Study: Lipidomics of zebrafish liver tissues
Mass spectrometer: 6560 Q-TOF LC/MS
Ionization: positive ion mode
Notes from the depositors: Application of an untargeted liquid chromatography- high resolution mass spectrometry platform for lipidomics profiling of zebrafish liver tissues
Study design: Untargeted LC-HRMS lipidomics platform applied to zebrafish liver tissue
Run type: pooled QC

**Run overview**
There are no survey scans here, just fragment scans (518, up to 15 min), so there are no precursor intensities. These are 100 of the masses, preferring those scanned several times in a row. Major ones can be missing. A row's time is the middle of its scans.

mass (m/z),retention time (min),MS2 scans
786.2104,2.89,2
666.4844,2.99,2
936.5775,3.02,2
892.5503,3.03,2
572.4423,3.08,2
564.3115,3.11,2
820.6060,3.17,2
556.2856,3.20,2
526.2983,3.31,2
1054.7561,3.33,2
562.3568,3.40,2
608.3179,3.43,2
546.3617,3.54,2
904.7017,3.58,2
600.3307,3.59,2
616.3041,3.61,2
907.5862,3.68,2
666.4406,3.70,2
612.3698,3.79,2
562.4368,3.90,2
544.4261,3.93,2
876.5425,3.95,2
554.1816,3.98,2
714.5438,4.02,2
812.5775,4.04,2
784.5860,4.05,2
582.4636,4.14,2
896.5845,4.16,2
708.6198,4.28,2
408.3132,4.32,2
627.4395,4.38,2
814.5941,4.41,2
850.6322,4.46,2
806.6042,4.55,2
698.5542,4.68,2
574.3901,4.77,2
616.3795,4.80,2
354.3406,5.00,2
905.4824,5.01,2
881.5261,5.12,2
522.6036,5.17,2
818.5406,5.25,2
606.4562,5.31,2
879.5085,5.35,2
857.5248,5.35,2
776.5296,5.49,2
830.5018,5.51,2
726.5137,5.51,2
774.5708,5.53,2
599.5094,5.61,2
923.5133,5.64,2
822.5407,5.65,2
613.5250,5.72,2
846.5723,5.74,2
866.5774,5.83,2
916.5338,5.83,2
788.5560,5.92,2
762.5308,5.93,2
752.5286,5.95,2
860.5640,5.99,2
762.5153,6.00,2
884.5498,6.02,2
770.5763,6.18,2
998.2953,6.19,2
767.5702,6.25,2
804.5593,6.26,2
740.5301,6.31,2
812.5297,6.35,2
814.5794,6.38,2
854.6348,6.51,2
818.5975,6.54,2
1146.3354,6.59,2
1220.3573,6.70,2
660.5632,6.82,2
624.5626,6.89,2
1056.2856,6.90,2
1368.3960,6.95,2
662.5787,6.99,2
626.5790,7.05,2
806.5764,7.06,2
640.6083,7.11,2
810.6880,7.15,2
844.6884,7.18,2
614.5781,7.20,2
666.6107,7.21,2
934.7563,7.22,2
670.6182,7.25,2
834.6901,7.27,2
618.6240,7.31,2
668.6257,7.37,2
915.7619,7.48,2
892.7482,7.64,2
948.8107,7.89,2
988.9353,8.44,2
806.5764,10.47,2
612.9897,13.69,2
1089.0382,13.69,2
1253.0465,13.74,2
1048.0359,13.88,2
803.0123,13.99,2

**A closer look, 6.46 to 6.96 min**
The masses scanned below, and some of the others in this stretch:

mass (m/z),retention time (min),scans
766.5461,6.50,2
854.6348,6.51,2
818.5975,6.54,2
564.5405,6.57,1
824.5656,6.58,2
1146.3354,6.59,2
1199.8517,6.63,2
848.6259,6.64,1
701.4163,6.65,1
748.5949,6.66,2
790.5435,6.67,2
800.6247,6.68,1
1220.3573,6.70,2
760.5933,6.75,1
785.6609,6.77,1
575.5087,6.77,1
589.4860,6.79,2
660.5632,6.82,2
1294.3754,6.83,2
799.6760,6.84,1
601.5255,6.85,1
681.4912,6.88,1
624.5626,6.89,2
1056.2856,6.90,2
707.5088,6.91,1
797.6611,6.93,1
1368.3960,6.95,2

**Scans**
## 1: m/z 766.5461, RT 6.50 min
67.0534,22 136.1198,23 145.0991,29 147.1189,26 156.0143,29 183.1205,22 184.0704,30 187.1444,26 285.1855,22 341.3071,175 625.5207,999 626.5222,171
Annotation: [M+H]+ of PE 38:5, C43H76NO8P (rule-based lipid annotation).
Annotated peaks:
m/z 341.3071 C24H39N+•
m/z 625.5207 C41H69O4+ (C2H8NO4P lost)

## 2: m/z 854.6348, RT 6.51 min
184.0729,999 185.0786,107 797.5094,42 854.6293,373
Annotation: Likely the lipid PC 40:4;O (C48H88NO9P, [M+H]+).
Annotated peaks:
m/z 184.0729 C5H15NO4P+
m/z 854.6293 C48H89NO9P+ (precursor)

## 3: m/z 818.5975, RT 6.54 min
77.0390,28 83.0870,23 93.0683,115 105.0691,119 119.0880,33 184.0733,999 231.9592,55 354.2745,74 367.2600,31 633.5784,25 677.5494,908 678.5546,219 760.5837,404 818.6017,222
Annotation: Best ion formula, uncertain: C44H85NO10P+. This spectrum alone may not be enough to confirm it.
Annotated peaks:
m/z 105.0691 C8H9+
m/z 184.0733 C5H15NO4P+
m/z 354.2745 C17H41NO4P+
m/z 677.5494 C38H78O7P+ (C6H7NO3 lost)
m/z 760.5837 C42H83NO8P+ (C2H2O2 lost)

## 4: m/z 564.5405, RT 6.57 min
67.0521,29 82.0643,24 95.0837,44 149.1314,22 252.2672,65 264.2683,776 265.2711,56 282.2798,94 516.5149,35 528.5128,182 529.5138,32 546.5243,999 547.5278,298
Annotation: Level 3: Cer 18:1;O2/18:1 | C36H69NO3 | [M+H]+. Double-bond positions are not determined.
Annotated peaks:
m/z 252.2672 C17H34N+
m/z 264.2683 C18H34N+
m/z 282.2798 C18H36NO+
m/z 528.5128 C36H66NO+ (2 H2O lost)
m/z 546.5243 C36H68NO2+ (H2O lost)

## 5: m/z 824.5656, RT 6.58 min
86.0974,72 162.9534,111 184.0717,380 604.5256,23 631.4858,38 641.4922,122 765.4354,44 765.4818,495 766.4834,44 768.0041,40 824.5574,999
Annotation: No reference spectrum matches. Formula: undetermined. Neutral losses: C3H9N to 765.4818. Small ions: 86.0974 C5H12N+.

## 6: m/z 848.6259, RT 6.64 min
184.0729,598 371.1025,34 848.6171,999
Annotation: Best ion formula, uncertain: C49H87NO8P+. Class: Glycerophospholipids.
Annotated peaks:
m/z 184.0729 C5H15NO4P+
m/z 371.1025 C20H20O5P+
m/z 848.6171 C49H87NO8P+ (precursor)

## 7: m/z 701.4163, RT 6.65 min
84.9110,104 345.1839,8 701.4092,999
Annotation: Best ion formula, uncertain: C42H63KO4P+. This ion alone may not settle the call.

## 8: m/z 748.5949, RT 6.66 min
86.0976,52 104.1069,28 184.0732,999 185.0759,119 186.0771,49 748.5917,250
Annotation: Lipid: PC 33:0 (C41H82NO8P, [M+H]+). Sum composition; the individual chains are not resolved.
Annotated peaks:
m/z 184.0732 C5H15NO4P+
m/z 748.5917 C41H83NO8P+ (precursor)

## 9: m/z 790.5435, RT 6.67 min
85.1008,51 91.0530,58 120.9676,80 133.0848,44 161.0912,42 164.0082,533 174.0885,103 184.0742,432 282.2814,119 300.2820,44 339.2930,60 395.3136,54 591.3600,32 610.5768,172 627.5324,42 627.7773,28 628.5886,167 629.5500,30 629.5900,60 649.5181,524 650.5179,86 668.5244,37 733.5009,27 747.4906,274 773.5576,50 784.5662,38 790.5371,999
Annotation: Best ion formula, uncertain: C43H78NNaO8P+. Class: Glycerophospholipids.
Annotated peaks:
m/z 85.1008 C6H13+
m/z 91.0530 C7H7+
m/z 120.9676 C2H2O4P+
m/z 164.0082 C2H8NNaO4P+
m/z 174.0885 C9H13NNaO+
m/z 339.2930 C24H37N+•
m/z 610.5768 C38H76NO4+ (C5H2NaO4P lost)
m/z 650.5179 C42H68NO4+
m/z 747.4906 C41H73NaO8P+ (C2H5N lost)
m/z 790.5371 C43H78NNaO8P+ (precursor)

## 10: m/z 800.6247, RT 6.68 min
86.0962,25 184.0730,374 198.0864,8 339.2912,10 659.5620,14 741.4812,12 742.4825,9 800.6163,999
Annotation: The ion is C45H87NO8P+. Class: Glycerophospholipids.
Annotated peaks:
m/z 86.0962 C5H12N+
m/z 184.0730 C5H15NO4P+
m/z 800.6163 C45H87NO8P+ (precursor)

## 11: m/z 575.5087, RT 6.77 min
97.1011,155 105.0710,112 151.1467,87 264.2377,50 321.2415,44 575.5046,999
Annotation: Best ion formula, uncertain: C37H67O4+. A better scan would help confirm this.

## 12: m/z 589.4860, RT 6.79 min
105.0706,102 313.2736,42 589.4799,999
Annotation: Best ion formula, uncertain: C35H66NaO5+.
Annotated peaks:
m/z 105.0706 C8H9+
m/z 313.2736 C19H37O3+
m/z 589.4799 C35H66NaO5+ (precursor)

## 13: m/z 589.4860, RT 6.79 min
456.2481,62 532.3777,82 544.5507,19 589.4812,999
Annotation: The ion is C35H66NaO5+. This ion alone may not settle the call.

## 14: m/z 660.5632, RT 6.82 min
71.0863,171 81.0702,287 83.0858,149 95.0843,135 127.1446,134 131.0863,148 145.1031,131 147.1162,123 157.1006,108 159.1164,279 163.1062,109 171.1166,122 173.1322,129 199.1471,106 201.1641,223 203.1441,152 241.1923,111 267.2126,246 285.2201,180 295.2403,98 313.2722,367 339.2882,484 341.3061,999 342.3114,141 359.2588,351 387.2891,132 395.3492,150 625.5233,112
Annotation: [M+NH4]+ of DG 38:5, C41H70O5 (rule-based lipid annotation).
Annotated peaks:
m/z 71.0863 C5H11+
m/z 81.0702 C6H9+
m/z 83.0858 C6H11+
m/z 131.0863 C10H11+
m/z 147.1162 C11H15+
m/z 157.1006 C12H13+
m/z 159.1164 C12H15+
m/z 171.1166 C13H15+
m/z 173.1322 C13H17+
m/z 199.1471 C15H19+
m/z 201.1641 C15H21+
m/z 203.1441 C14H19O+
m/z 285.2201 C20H29O+
m/z 295.2403 C22H31+
m/z 313.2722 C19H37O3+
m/z 339.2882 C21H39O3+
m/z 341.3061 C21H41O3+
m/z 359.2588 C23H35O3+
m/z 387.2891 C25H39O3+
m/z 395.3492 C25H47O3+

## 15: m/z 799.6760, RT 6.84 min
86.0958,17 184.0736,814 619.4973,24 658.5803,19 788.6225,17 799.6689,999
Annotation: sphingomyelin; SM 41:2;O2; C46H91N2O6P; [M+H]+. Only the total of carbons and double bonds is known.
Annotated peaks:
m/z 184.0736 C5H15NO4P+
m/z 799.6689 C46H92N2O6P+ (precursor)

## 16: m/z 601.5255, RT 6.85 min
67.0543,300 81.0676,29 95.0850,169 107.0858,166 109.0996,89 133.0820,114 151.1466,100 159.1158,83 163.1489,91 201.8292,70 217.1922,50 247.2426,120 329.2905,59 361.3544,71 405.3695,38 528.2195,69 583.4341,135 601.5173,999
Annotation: Best ion formula, uncertain: C39H69O4+.
Annotated peaks:
m/z 67.0543 C5H7+
m/z 95.0850 C7H11+
m/z 107.0858 C8H11+
m/z 159.1158 C12H15+
m/z 163.1489 C12H19+
m/z 247.2426 C18H31+
m/z 405.3695 C27H49O2+ (C12H20O2 lost)
m/z 601.5173 C39H69O4+ (precursor)

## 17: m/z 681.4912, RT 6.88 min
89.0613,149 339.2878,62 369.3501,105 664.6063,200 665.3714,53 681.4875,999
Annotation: Comes out with scan 14, and together they fit one molecule, C41H70O5, as [M+NH4]+ there and [M+K]+ here. So this ion is probably C41H70KO5+.

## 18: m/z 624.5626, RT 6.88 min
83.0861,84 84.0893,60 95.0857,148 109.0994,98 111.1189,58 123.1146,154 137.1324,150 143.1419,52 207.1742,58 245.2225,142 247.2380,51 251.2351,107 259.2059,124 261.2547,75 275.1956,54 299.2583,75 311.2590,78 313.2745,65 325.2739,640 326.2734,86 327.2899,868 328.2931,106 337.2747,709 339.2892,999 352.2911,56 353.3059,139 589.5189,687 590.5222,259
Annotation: [M+NH4]+ of DG 35:2, C38H70O5 (rule-based lipid annotation). Only the total of carbons and double bonds is known.
Annotated peaks:
m/z 83.0861 C6H11+
m/z 95.0857 C7H11+
m/z 137.1324 C10H17+
m/z 143.1419 C9H19O+
m/z 207.1742 C14H23O+
m/z 251.2351 C17H31O+
m/z 259.2059 C18H27O+
m/z 299.2583 C18H35O3+
m/z 311.2590 C19H35O3+
m/z 313.2745 C19H37O3+
m/z 325.2739 C20H37O3+
m/z 327.2899 C20H39O3+
m/z 337.2747 C21H37O3+
m/z 339.2892 C21H39O3+
m/z 353.3059 C22H41O3+
m/z 589.5189 C38H69O4+ (H2O + NH3 lost)

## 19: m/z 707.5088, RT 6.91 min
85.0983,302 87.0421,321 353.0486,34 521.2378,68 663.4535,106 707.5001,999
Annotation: Best ion formula, uncertain: C43H72KO5+. This ion alone may not settle the call.

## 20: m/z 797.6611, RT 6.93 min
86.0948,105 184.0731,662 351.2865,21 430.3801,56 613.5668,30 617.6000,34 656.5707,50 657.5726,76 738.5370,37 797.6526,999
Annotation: The ion is C46H90N2O6P+. Class: Sphingolipids.
Annotated peaks:
m/z 184.0731 C5H15NO4P+
m/z 656.5707 C39H79NO4P+ (C7H11NO2 lost)
m/z 797.6526 C46H90N2O6P+ (precursor)

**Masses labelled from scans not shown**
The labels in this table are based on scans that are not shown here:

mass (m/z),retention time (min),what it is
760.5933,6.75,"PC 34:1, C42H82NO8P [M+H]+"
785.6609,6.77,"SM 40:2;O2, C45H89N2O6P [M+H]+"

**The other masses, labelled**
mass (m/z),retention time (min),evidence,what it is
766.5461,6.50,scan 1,"PE 38:5, C43H76NO8P [M+H]+"
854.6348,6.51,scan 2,"likely PC 40:4;O, C48H88NO9P [M+H]+"
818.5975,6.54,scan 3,tentatively C44H85NO10P+
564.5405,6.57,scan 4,"Cer 18:1;O2/18:1, C36H69NO3 [M+H]+"
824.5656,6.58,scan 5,unlabelled
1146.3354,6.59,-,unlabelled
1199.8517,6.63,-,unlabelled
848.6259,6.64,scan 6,tentatively C49H87NO8P+
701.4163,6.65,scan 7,tentatively C42H63KO4P+
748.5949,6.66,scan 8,"PC 33:0, C41H82NO8P [M+H]+"
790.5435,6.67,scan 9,tentatively C43H78NNaO8P+
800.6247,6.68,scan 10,C45H87NO8P+
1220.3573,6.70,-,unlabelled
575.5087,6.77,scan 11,tentatively C37H67O4+
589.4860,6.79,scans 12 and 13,tentatively C35H66NaO5+
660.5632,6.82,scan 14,"DG 38:5, C41H70O5 [M+NH4]+"
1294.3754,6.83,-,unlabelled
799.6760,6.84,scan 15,"SM 41:2;O2, C46H91N2O6P [M+H]+"
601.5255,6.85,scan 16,tentatively C39H69O4+
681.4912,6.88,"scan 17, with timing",probably [M+K]+ of the molecule that gives 660.5632 (DG 38:5)
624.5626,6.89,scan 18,"DG 35:2, C38H70O5 [M+NH4]+"
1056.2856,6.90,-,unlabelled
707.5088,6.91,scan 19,tentatively C43H72KO5+
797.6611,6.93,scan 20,C46H90N2O6P+
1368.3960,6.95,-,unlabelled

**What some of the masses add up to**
- At 6.82 min, 2 masses probably come from one molecule, DG 38:5 (C41H70O5): 660.5632 [M+NH4]+ and 681.4912 [M+K]+.